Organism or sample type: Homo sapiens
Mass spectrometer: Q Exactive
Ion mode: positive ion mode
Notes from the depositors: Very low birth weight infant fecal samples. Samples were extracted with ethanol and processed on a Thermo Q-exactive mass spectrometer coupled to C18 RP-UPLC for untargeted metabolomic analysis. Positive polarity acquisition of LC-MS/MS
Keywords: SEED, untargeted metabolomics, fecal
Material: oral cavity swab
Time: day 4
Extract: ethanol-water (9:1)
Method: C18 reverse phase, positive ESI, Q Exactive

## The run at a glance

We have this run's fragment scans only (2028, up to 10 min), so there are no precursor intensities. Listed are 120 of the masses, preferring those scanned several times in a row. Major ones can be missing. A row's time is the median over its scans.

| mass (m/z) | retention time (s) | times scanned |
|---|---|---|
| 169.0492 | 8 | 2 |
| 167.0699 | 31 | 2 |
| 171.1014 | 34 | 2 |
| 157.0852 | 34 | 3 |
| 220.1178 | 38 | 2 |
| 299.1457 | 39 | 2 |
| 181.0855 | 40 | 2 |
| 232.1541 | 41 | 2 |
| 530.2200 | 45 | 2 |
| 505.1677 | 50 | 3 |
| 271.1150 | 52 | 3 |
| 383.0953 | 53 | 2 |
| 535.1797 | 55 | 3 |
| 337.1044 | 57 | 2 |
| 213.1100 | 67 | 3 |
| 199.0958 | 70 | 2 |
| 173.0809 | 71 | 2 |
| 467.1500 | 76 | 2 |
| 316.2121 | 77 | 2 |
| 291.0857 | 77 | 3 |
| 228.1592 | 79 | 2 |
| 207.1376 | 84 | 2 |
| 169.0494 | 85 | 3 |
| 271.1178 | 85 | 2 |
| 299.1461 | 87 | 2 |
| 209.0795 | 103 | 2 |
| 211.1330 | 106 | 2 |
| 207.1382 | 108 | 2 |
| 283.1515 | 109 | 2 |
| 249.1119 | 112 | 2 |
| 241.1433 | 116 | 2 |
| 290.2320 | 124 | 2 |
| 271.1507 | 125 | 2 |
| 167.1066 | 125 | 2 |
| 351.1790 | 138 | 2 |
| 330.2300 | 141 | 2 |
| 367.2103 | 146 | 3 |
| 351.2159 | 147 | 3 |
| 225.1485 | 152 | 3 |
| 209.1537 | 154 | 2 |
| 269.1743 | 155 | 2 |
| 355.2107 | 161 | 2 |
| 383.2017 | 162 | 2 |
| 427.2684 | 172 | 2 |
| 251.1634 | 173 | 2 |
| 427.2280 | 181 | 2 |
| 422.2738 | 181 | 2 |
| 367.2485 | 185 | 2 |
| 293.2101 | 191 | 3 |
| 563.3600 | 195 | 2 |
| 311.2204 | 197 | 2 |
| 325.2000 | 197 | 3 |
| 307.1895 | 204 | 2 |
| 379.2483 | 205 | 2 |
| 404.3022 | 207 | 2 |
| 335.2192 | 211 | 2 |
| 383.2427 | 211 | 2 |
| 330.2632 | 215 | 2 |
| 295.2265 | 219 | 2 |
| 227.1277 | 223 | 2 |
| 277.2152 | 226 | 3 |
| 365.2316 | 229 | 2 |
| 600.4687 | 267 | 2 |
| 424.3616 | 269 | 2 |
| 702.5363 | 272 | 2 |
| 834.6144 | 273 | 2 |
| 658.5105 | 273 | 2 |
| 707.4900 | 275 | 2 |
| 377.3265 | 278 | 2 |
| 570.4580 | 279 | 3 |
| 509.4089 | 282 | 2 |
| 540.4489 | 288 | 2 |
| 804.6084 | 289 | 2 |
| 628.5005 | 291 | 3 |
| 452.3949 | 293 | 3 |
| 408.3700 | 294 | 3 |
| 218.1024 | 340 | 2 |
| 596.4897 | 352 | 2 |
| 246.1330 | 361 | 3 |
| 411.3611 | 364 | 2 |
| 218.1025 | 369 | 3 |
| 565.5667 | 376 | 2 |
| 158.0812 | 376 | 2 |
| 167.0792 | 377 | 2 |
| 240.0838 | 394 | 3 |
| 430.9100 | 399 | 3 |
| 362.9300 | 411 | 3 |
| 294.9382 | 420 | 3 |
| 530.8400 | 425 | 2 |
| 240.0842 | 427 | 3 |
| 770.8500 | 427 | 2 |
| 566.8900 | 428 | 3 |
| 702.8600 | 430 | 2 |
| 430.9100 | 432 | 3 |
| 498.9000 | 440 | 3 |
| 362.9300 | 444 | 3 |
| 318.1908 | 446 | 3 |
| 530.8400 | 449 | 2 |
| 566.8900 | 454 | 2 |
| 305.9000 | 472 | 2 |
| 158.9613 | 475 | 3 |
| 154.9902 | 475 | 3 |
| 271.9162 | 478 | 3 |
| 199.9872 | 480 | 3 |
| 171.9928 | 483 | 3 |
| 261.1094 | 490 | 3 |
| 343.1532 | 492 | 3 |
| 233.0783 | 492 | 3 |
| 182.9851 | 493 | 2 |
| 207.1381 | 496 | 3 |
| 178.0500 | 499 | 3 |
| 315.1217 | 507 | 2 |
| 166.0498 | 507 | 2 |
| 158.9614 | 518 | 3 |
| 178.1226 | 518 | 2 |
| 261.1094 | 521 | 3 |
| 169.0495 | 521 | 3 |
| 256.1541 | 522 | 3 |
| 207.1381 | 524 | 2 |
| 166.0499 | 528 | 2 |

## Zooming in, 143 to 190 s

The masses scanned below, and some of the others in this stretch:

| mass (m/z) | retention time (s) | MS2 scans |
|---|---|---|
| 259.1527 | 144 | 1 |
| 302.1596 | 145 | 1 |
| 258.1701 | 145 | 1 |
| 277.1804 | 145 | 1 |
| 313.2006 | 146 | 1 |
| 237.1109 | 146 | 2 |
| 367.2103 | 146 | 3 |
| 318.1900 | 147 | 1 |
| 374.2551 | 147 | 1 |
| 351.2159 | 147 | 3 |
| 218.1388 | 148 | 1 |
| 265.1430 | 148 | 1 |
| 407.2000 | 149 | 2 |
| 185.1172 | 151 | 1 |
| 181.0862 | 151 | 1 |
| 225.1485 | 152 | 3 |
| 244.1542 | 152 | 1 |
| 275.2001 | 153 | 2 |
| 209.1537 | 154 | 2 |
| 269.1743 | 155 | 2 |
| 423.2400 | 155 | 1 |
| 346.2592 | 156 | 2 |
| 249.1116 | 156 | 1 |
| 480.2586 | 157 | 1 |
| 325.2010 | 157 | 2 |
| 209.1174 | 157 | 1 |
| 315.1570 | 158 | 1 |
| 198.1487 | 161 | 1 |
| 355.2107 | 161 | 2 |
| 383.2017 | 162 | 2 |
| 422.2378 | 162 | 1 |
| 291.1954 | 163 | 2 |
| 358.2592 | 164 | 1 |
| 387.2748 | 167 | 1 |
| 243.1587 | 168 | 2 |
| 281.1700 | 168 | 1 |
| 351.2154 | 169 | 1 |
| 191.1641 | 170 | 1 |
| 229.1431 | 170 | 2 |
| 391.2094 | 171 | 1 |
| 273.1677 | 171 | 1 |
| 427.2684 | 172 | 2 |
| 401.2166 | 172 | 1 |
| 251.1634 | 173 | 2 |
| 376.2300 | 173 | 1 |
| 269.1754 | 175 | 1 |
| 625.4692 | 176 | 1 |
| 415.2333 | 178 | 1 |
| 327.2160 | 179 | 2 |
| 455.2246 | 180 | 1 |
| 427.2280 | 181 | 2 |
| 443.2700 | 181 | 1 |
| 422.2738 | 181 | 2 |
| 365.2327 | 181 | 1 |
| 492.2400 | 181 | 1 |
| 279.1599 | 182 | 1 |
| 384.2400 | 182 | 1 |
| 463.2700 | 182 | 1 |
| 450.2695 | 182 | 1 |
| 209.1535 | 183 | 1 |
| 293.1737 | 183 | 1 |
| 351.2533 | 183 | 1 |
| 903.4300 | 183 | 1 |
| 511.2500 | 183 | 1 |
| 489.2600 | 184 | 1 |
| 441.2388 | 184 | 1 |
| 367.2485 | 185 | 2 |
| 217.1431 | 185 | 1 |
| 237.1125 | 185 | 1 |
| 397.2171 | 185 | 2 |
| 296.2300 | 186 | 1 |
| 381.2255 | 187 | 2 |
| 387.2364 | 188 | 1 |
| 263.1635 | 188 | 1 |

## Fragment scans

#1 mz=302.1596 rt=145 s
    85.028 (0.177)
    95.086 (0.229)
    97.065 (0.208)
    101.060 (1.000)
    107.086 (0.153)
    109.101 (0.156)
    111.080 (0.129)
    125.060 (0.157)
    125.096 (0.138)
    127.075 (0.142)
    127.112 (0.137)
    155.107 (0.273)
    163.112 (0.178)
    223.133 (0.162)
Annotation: Level 4: C14H20O6 | [M+NH4]+.
Peak assignments:
  85.028 C4H5O2+
  95.086 C7H11+
  97.065 C6H9O+
  101.060 C5H9O2+
  107.086 C8H11+ (loss of C6H13NO6)
  109.101 C8H13+ (loss of C6H11NO6)
  111.080 C7H11O+ (loss of C7H13NO5)
  125.060 C7H9O2+ (loss of C7H15NO4)
  127.075 C7H11O2+ (loss of C7H13NO4)
  127.112 C8H15O+ (loss of C6H9NO5)
  155.107 C9H15O2+ (loss of C5H9NO4)
  163.112 C11H15O+ (loss of C3H9NO5)
  223.133 C13H19O3+ (loss of CH5NO3)

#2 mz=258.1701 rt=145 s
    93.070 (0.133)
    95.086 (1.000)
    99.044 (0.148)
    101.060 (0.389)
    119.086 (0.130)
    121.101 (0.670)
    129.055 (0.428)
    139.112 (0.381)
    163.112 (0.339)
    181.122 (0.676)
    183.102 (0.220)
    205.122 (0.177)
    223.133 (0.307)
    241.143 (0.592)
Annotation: The ion is C13H24NO4+. (p = 1.00).
Peak assignments:
  93.070 C7H9+ (loss of C6H15NO4)
  95.086 C7H11+ (loss of C6H13NO4)
  99.044 C5H7O2+ (loss of C8H17NO2)
  101.060 C5H9O2+ (loss of C8H15NO2)
  119.086 C9H11+
  129.055 C6H9O3+ (loss of C7H15NO)
  139.112 C9H15O+ (loss of C4H9NO3)
  163.112 C11H15O+
  181.122 C11H17O2+ (loss of C2H7NO2)
  183.102 C10H15O3+ (loss of C3H9NO)
  205.122 C13H17O2+ (loss of 2 H2O + NH3)
  223.133 C13H19O3+ (loss of H2O + NH3)
  241.143 C13H21O4+ (loss of NH3)

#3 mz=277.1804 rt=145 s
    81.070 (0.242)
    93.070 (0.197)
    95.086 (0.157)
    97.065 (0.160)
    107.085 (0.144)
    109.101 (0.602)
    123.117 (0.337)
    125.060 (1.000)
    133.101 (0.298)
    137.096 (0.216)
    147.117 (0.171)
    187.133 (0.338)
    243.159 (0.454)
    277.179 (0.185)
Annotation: The ion is C17H25O3+. (p = 1.00).
Peak assignments:
  81.070 C6H9+ (loss of C11H16O3)
  93.070 C7H9+ (loss of C10H16O3)
  95.086 C7H11+ (loss of C10H14O3)
  97.065 C6H9O+ (loss of C11H16O2)
  107.085 C8H11+ (loss of C9H14O3)
  109.101 C8H13+ (loss of C9H12O3)
  123.117 C9H15+ (loss of C8H10O3)
  125.060 C7H9O2+ (loss of C10H16O)
  133.101 C10H13+ (loss of C7H12O3)
  137.096 C9H13O+ (loss of C8H12O2)
  147.117 C11H15+ (loss of C6H10O3)
  187.133 C10H19O3+ (loss of C7H6)
  277.179 C17H25O3+ precursor

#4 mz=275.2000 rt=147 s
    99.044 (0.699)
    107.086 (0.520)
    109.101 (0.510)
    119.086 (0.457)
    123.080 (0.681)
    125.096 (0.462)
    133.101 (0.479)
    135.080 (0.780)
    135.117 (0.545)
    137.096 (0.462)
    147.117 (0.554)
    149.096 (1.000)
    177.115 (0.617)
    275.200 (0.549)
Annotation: The ion is C18H27O2+. (p = 1.00).
Peak assignments:
  99.044 C5H7O2+ (loss of C13H20)
  107.086 C8H11+ (loss of C10H16O2)
  109.101 C8H13+ (loss of C10H14O2)
  119.086 C9H11+ (loss of C9H16O2)
  133.101 C10H13+ (loss of C8H14O2)
  135.117 C10H15+ (loss of C8H12O2)
  137.096 C9H13O+ (loss of C9H14O)
  147.117 C11H15+ (loss of C7H12O2)
  149.096 C10H13O+ (loss of C8H14O)
  275.200 C18H27O2+ precursor

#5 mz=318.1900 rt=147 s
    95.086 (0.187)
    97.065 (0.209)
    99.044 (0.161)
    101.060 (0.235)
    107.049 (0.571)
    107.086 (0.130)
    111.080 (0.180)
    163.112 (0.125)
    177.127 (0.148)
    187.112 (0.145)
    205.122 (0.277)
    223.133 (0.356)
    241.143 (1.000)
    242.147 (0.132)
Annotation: C15H28NO6+; most likely C15H24O6 as [M+NH4]+. No structure assigned. (p = 0.95).
Peak assignments:
  95.086 C7H11+
  97.065 C6H9O+
  99.044 C5H7O2+
  101.060 C5H9O2+
  107.049 C7H7O+
  107.086 C8H11+
  111.080 C7H11O+
  163.112 C11H15O+
  177.127 C12H17O+
  187.112 C13H15O+
  205.122 C13H17O2+
  223.133 C13H19O3+
  241.143 C13H21O4+ (loss of C2H7NO2)

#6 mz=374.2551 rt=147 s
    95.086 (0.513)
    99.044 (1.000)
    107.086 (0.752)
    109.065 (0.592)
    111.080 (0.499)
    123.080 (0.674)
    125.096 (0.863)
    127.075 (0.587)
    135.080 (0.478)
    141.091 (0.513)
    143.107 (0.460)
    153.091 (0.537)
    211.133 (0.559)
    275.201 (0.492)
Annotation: C19H36NO6+; most likely C19H32O6 as [M+NH4]+. No structure assigned. (p = 0.95).
Peak assignments:
  95.086 C7H11+
  99.044 C5H7O2+
  107.086 C8H11+
  109.065 C7H9O+
  111.080 C7H11O+
  127.075 C7H11O2+
  141.091 C8H13O2+
  143.107 C8H15O2+
  153.091 C9H13O2+
  211.133 C12H19O3+ (loss of C7H17NO3)
  275.201 C18H27O2+

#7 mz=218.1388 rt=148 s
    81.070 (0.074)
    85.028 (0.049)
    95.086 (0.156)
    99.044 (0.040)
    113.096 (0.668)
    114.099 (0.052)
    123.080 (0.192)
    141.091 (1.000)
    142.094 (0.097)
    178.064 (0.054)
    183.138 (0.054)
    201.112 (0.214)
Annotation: C10H20NO4+; most likely C10H16O4 as [M+NH4]+. No structure assigned. (p = 0.99).
Peak assignments:
  81.070 C6H9+ (loss of C4H11NO4)
  85.028 C4H5O2+ (loss of C6H15NO2)
  95.086 C7H11+ (loss of C3H9NO4)
  99.044 C5H7O2+ (loss of C5H13NO2)
  113.096 C7H13O+ (loss of C3H7NO3)
  141.091 C8H13O2+ (loss of C2H7NO2)
  201.112 C10H17O4+ (loss of NH3)

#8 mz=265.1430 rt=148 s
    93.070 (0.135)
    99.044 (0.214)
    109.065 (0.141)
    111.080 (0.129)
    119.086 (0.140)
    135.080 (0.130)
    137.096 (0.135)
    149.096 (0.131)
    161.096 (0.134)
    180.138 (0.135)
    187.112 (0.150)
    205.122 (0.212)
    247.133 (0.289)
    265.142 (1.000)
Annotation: The ion is C15H21O4+. (p = 1.00).
Peak assignments:
  93.070 C7H9+ (loss of C8H12O4)
  99.044 C5H7O2+ (loss of C10H14O2)
  109.065 C7H9O+ (loss of C8H12O3)
  111.080 C7H11O+ (loss of C8H10O3)
  119.086 C9H11+ (loss of C6H10O4)
  137.096 C9H13O+ (loss of C6H8O3)
  149.096 C10H13O+ (loss of C5H8O3)
  161.096 C11H13O+ (loss of C4H8O3)
  187.112 C13H15O+ (loss of C2H6O3)
  205.122 C13H17O2+ (loss of C2H4O2)
  247.133 C15H19O3+ (loss of H2O)
  265.142 C15H21O4+ precursor

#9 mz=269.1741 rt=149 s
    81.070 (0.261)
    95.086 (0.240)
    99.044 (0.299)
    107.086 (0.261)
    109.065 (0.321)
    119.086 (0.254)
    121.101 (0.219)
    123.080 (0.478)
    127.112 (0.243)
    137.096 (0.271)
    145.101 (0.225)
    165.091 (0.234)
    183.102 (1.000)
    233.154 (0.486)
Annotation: The ion is C15H25O4+. (p = 1.00).
Peak assignments:
  81.070 C6H9+ (loss of C9H16O4)
  95.086 C7H11+ (loss of C8H14O4)
  99.044 C5H7O2+ (loss of C10H18O2)
  107.086 C8H11+ (loss of C7H14O4)
  109.065 C7H9O+ (loss of C8H16O3)
  119.086 C9H11+ (loss of C6H14O4)
  127.112 C8H15O+ (loss of C7H10O3)
  137.096 C9H13O+ (loss of C6H12O3)
  145.101 C11H13+
  165.091 C10H13O2+ (loss of C5H12O2)
  183.102 C10H15O3+ (loss of C5H10O)
  233.154 C15H21O2+ (loss of 2 H2O)

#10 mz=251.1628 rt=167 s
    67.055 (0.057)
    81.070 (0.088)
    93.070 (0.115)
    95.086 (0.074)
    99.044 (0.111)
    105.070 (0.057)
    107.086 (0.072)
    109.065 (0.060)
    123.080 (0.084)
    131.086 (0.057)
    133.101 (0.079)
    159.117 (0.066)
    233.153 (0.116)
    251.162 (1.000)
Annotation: Formula C15H22O3, ion [M+H]+. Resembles 3a-hydroxy-3,5a,9-trimethyl-2H,3H,3aH,4H,5H,5aH,6H,7H,8H,9bH-naphtho[1,2-b]furan-2-one (CC1=C2C3OC(=O)C(C)C3(O)CCC2(C)CCC1) but not peak for peak; possibly an isomer. Compound class: Prenol lipids.
Peak assignments:
  81.070 C6H9+ (loss of C9H14O3)
  93.070 C7H9+ (loss of C8H14O3)
  95.086 C7H11+ (loss of C8H12O3)
  105.070 C8H9+ (loss of C7H14O3)
  107.086 C8H11+ (loss of C7H12O3)
  109.065 C7H9O+ (loss of C8H14O2)
  131.086 C10H11+ (loss of C5H12O3)
  133.101 C10H13+ (loss of C5H10O3)
  159.117 C12H15+ (loss of C3H8O3)
  233.153 C15H21O2+ (loss of H2O)
  251.162 C15H23O3+ precursor

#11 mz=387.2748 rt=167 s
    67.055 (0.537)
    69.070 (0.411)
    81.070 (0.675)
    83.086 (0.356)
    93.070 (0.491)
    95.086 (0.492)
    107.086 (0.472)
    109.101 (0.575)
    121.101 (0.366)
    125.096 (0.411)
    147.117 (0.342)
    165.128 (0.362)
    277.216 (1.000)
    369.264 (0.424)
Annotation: C21H39O6+; most likely C21H38O6 as [M+H]+. No structure assigned. (p = 0.77).
Peak assignments:
  67.055 C5H7+
  69.070 C5H9+
  81.070 C6H9+
  83.086 C6H11+
  93.070 C7H9+
  95.086 C7H11+
  107.086 C8H11+
  109.101 C8H13+
  147.117 C11H15+
  165.128 C11H17O+
  277.216 C18H29O2+
  369.264 C21H37O5+ (loss of H2O)

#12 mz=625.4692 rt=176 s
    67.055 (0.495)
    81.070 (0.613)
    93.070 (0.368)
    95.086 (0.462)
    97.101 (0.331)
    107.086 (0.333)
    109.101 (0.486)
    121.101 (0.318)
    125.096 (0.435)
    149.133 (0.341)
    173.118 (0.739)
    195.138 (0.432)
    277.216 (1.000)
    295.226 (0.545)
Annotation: The ion is C36H65O8+. (p = 0.96).
Peak assignments:
  67.055 C5H7+
  81.070 C6H9+
  93.070 C7H9+
  95.086 C7H11+
  97.101 C7H13+
  107.086 C8H11+
  109.101 C8H13+
  149.133 C11H17+
  173.118 C9H17O3+
  195.138 C12H19O2+
  277.216 C18H29O2+
  295.226 C18H31O3+

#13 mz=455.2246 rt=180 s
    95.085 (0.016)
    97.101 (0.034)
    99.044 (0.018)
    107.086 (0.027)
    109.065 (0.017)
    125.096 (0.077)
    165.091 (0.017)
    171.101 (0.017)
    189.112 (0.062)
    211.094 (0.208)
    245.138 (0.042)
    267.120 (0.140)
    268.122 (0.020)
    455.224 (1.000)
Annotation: Tentative composition C21H36NaO9+.
Peak assignments:
  95.085 C7H11+
  97.101 C7H13+
  99.044 C5H7O2+
  107.086 C8H11+
  109.065 C7H9O+
  165.091 C10H13O2+
  171.101 C9H15O3+
  189.112 C9H17O4+
  211.094 C9H16NaO4+
  245.138 C12H21O5+
  267.120 C12H20NaO5+ (loss of C9H16O4)
  455.224 C21H36NaO9+ precursor

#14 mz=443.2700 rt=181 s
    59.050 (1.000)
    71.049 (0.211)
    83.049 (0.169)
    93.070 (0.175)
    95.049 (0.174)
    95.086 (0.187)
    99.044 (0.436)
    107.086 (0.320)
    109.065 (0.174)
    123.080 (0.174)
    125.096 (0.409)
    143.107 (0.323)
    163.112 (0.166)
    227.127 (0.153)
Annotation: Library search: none. No confident formula. Small ions: 107.086 C8H11+, 95.086 C7H11+, 93.070 C7H9+, 71.049 C4H7O+, 59.050 C3H7O+.

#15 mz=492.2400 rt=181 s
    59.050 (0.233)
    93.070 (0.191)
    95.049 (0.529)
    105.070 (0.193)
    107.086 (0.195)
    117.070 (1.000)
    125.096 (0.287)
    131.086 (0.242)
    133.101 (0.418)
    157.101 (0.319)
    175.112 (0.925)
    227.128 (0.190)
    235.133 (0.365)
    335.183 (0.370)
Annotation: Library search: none. Candidate ion formulas, none certain: C26H38NO6S+, score 0.31. Small ions: 157.101 C12H13+, 133.101 C10H13+, 131.086 C10H11+, 117.070 C9H9+, 107.086 C8H11+, 105.070 C8H9+, 93.070 C7H9+, 59.050 C3H7O+.

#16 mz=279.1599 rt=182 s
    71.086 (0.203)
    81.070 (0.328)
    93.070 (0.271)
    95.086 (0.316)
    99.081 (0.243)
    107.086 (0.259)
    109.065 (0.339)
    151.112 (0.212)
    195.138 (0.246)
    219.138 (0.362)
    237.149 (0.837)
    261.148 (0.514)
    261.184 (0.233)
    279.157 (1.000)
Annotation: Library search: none. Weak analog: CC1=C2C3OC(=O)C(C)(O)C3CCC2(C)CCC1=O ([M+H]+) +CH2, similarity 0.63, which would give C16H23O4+. Candidate ion formulas, none certain: C16H23O4+, score 0.89. Under C16H23O4+: fragment formulas: 261.148 C16H21O3+, 237.149 C14H21O3+, 219.138 C14H19O2+, 195.138 C12H19O2+, 151.112 C10H15O+, 109.065 C7H9O+, 107.086 C8H11+, 99.081 C6H11O+, 95.086 C7H11+, 93.070 C7H9+, 81.070 C6H9+, 71.086 C5H11+. Mass differences fit C2H2O to 237.149, C2H4O2 to 219.138.

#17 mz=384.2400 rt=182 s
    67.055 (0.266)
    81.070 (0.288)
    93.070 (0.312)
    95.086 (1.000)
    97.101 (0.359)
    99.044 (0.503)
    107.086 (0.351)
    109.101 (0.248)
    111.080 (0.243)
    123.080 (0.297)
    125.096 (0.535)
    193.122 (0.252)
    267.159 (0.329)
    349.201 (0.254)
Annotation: C20H34NO6+; most likely C20H30O6 as [M+NH4]+. No structure assigned. (p = 0.92).
Peak assignments:
  67.055 C5H7+
  81.070 C6H9+
  93.070 C7H9+
  95.086 C7H11+
  97.101 C7H13+
  99.044 C5H7O2+
  107.086 C8H11+
  109.101 C8H13+
  111.080 C7H11O+
  193.122 C12H17O2+ (loss of C8H17NO4)
  267.159 C15H23O4+ (loss of C5H11NO2)
  349.201 C20H29O5+ (loss of H2O + NH3)

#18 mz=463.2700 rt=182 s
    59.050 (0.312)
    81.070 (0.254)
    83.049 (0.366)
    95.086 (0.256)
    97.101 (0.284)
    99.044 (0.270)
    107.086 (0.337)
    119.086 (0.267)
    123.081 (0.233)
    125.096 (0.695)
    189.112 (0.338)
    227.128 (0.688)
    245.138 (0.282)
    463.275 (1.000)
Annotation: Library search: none. Candidate ion formulas, none certain: C26H39O7+, score 0.42. Small ions: 119.086 C9H11+, 107.086 C8H11+, 97.101 C7H13+, 95.086 C7H11+, 81.070 C6H9+, 59.050 C3H7O+.

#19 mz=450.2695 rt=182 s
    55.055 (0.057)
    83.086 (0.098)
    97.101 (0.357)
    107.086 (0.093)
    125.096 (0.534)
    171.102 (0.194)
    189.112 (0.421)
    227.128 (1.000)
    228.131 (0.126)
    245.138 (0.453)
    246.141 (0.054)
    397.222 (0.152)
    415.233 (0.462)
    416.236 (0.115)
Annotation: Tentative composition C21H40NO9+.
Peak assignments:
  55.055 C4H7+
  83.086 C6H11+
  97.101 C7H13+
  107.086 C8H11+
  171.102 C9H15O3+
  189.112 C9H17O4+
  227.128 C12H19O4+
  245.138 C12H21O5+
  397.222 C21H33O7+ (loss of 2 H2O + NH3)
  415.233 C21H35O8+ (loss of H2O + NH3)

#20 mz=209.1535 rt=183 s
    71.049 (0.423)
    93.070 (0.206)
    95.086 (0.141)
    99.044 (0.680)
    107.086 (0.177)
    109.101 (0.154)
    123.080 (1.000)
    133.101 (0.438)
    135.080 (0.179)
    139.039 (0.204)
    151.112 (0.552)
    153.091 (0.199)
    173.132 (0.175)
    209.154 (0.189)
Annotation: C13H21O2+; most likely C13H20O2 as [M+H]+. No structure assigned. (p = 0.79).
Peak assignments:
  71.049 C4H7O+ (loss of C9H14O)
  93.070 C7H9+ (loss of C6H12O2)
  95.086 C7H11+ (loss of C6H10O2)
  99.044 C5H7O2+ (loss of C8H14)
  107.086 C8H11+ (loss of C5H10O2)
  109.101 C8H13+ (loss of C5H8O2)
  133.101 C10H13+ (loss of C3H8O2)
  151.112 C10H15O+ (loss of C3H6O)
  153.091 C9H13O2+ (loss of C4H8)
  173.132 C13H17+ (loss of 2 H2O)
  209.154 C13H21O2+ precursor
Ranked candidates for C13H20O2 [M+H]+:
  CC(=O)C=CC12OC1(C)CCCC2(C)C (0.11)
  3,5,5-trimethyl-4-(3-oxobutyl)cyclohex-2-en-1-one, CC(=O)CCC1C(C)=CC(=O)CC1(C)C (0.09)
  not listed (0.80)

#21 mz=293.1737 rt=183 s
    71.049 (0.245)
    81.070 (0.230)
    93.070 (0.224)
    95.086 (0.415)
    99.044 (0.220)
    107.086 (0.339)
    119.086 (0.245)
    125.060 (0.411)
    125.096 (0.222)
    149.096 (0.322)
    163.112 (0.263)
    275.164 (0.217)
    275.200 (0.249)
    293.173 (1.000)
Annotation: The ion is C17H25O4+. (p = 0.99).
Peak assignments:
  71.049 C4H7O+
  81.070 C6H9+
  93.070 C7H9+
  95.086 C7H11+ (loss of C10H14O4)
  99.044 C5H7O2+ (loss of C12H18O2)
  107.086 C8H11+ (loss of C9H14O4)
  119.086 C9H11+ (loss of C8H14O4)
  125.060 C7H9O2+ (loss of C10H16O2)
  149.096 C10H13O+ (loss of C7H12O3)
  163.112 C11H15O+ (loss of C6H10O3)
  275.164 C17H23O3+ (loss of H2O)
  293.173 C17H25O4+ precursor

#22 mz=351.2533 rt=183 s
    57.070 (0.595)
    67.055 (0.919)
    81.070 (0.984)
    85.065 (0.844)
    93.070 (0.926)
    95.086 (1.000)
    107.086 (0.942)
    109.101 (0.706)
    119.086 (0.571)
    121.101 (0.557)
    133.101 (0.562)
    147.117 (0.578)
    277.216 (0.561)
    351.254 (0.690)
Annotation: The ion is C21H35O4+. (p = 1.00).
Peak assignments:
  57.070 C4H9+
  67.055 C5H7+
  81.070 C6H9+
  85.065 C5H9O+
  93.070 C7H9+
  95.086 C7H11+
  107.086 C8H11+
  109.101 C8H13+
  119.086 C9H11+
  133.101 C10H13+
  147.117 C11H15+
  277.216 C18H29O2+ (loss of C3H6O2)
  351.254 C21H35O4+ precursor

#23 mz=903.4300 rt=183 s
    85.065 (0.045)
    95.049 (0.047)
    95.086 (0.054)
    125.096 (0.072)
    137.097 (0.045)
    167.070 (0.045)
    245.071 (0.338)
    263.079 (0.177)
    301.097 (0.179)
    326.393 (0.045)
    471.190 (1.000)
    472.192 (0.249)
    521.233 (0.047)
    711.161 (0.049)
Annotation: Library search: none. No confident formula. Small ions: 95.086 C7H11+.

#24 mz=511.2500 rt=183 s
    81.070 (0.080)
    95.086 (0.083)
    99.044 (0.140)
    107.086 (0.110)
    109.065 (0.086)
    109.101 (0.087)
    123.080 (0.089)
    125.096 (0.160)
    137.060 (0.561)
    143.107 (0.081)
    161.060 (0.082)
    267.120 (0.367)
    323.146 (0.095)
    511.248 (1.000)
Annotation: Tentative composition C24H40NaO10+. (p = 0.78).
Peak assignments:
  81.070 C6H9+
  95.086 C7H11+
  99.044 C5H7O2+
  107.086 C8H11+
  109.065 C7H9O+
  109.101 C8H13+
  137.060 C8H9O2+
  143.107 C8H15O2+
  161.060 C10H9O2+
  267.120 C12H20NaO5+
  323.146 C15H24NaO6+ (loss of C9H16O4)
  511.248 C24H40NaO10+ precursor

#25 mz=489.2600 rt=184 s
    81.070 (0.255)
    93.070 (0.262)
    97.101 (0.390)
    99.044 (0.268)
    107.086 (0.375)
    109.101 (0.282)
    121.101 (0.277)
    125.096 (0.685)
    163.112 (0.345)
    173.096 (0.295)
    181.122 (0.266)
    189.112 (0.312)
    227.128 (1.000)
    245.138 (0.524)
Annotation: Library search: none. Candidate ion formulas, none certain: C24H42O8P+, score 0.29; C26H37N2O7+, score 0.11. Small ions: 109.101 C8H13+, 107.086 C8H11+, 97.101 C7H13+, 93.070 C7H9+, 81.070 C6H9+.

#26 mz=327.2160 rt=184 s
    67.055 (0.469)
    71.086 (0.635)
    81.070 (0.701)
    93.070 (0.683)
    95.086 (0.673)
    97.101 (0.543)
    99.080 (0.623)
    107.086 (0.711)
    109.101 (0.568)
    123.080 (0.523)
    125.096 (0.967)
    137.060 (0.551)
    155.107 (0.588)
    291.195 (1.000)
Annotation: C18H31O5+; most likely C18H30O5 as [M+H]+. No structure assigned. (p = 0.80).
Peak assignments:
  67.055 C5H7+
  71.086 C5H11+
  81.070 C6H9+
  93.070 C7H9+
  95.086 C7H11+
  97.101 C7H13+
  99.080 C6H11O+
  107.086 C8H11+
  109.101 C8H13+
  137.060 C8H9O2+ (loss of C10H22O3)
  155.107 C9H15O2+ (loss of C9H16O3)
  291.195 C18H27O3+ (loss of 2 H2O)

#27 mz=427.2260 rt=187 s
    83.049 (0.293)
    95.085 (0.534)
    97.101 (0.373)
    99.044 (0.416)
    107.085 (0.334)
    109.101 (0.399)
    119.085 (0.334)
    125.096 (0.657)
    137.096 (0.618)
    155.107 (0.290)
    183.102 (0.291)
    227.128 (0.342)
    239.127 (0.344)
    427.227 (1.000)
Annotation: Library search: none. Candidate ion formulas, none certain: C21H35N2O5S+, score 0.18. Small ions: 119.085 C9H11+, 109.101 C8H13+, 107.085 C8H11+, 97.101 C7H13+, 95.085 C7H11+.

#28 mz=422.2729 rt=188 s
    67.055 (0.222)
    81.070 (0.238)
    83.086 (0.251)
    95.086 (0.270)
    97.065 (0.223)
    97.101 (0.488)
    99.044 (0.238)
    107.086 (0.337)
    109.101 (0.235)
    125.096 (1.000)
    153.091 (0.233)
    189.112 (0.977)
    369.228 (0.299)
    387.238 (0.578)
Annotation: C20H40NO8+; most likely C20H36O8 as [M+NH4]+. No structure assigned. (p = 0.98).
Peak assignments:
  67.055 C5H7+
  81.070 C6H9+
  83.086 C6H11+
  95.086 C7H11+
  97.065 C6H9O+
  97.101 C7H13+
  99.044 C5H7O2+
  107.086 C8H11+
  109.101 C8H13+
  153.091 C9H13O2+
  189.112 C9H17O4+
  369.228 C20H33O6+ (loss of 2 H2O + NH3)
  387.238 C20H35O7+ (loss of H2O + NH3)

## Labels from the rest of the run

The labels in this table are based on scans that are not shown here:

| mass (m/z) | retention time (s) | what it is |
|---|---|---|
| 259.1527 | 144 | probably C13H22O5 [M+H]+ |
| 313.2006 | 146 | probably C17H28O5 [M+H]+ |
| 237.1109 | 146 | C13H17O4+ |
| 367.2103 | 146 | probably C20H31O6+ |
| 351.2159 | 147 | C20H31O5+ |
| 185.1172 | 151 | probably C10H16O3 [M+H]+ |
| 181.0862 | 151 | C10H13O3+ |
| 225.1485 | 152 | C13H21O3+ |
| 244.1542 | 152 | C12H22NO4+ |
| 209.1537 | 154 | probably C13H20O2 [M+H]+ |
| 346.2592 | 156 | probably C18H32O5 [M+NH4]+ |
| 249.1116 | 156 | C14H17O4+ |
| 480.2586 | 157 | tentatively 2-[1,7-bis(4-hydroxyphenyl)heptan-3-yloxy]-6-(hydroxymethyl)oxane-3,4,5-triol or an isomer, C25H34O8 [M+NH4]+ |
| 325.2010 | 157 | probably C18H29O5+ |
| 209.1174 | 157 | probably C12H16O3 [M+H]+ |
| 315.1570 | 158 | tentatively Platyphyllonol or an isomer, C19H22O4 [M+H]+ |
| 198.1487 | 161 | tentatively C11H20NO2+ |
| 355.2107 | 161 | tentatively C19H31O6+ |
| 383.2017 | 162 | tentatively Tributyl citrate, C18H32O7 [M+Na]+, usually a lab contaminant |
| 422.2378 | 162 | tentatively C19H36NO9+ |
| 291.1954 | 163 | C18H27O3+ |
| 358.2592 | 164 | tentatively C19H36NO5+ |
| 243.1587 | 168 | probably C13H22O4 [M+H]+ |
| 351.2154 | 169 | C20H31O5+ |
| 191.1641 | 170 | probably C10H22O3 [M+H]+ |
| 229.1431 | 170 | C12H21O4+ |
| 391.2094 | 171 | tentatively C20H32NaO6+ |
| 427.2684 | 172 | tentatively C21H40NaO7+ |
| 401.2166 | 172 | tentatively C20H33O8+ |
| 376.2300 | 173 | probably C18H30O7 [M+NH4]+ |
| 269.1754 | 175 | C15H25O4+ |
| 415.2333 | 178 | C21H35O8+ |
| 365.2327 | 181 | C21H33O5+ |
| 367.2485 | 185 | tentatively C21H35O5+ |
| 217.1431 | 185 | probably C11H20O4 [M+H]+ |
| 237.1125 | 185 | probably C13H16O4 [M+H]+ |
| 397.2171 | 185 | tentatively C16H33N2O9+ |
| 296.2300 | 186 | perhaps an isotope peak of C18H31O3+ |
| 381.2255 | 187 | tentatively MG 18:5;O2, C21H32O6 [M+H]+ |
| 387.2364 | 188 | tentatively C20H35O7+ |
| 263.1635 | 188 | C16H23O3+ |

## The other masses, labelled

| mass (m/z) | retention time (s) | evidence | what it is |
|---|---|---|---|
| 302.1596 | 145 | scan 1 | probably C14H20O6 [M+NH4]+ |
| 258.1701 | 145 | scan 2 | C13H24NO4+ |
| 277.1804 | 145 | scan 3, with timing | probably [M+H-2H2O]+ of the molecule that gives 313.2006 (C17H28O5) |
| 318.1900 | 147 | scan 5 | probably C15H24O6 [M+NH4]+ |
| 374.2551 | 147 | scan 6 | probably C19H32O6 [M+NH4]+ |
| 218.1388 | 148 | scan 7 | probably C10H16O4 [M+NH4]+ |
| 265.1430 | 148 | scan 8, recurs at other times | C15H21O4+ (perhaps background, or a peak's tail) |
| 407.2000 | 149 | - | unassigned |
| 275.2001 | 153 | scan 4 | C18H27O2+ |
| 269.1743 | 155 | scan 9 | C15H25O4+ |
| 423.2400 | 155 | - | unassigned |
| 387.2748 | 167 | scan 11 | probably C21H38O6 [M+H]+ |
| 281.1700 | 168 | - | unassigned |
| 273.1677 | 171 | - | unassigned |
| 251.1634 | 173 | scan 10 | tentatively 3a-hydroxy-3,5a,9-trimethyl-2H,3H,3aH,4H,5H,5aH,6H,7H,8H,9bH-naphtho[1,2-b]furan-2-one or an isomer, C15H22O3 [M+H]+ |
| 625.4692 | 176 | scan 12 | C36H65O8+ |
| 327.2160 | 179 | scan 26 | probably C18H30O5 [M+H]+ |
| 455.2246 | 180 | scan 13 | tentatively C21H36NaO9+ |
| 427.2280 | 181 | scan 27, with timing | probably [M+Na]+ of the molecule that gives 422.2738 (C20H36O8) |
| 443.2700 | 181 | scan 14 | unassigned |
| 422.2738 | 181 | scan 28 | probably C20H36O8 [M+NH4]+ |
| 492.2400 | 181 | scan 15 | unassigned |
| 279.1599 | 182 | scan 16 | unassigned |
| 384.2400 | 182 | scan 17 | probably C20H30O6 [M+NH4]+ |
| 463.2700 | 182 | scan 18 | unassigned |
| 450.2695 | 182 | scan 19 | tentatively C21H40NO9+ |
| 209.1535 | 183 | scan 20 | probably C13H20O2 [M+H]+ |
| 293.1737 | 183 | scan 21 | C17H25O4+ |
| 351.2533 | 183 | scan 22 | C21H35O4+ |
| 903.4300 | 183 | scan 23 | unassigned |
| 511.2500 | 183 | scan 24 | tentatively C24H40NaO10+ |
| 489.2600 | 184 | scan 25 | unassigned |
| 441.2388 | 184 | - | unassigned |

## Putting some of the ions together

- At 146 s, 2 masses probably come from one molecule, C17H28O5: 313.2006 [M+H]+ and 277.1804 [M+H-2H2O]+.
- At 181 s, 2 masses probably come from one molecule, C20H36O8: 422.2738 [M+NH4]+ and 427.2280 [M+Na]+.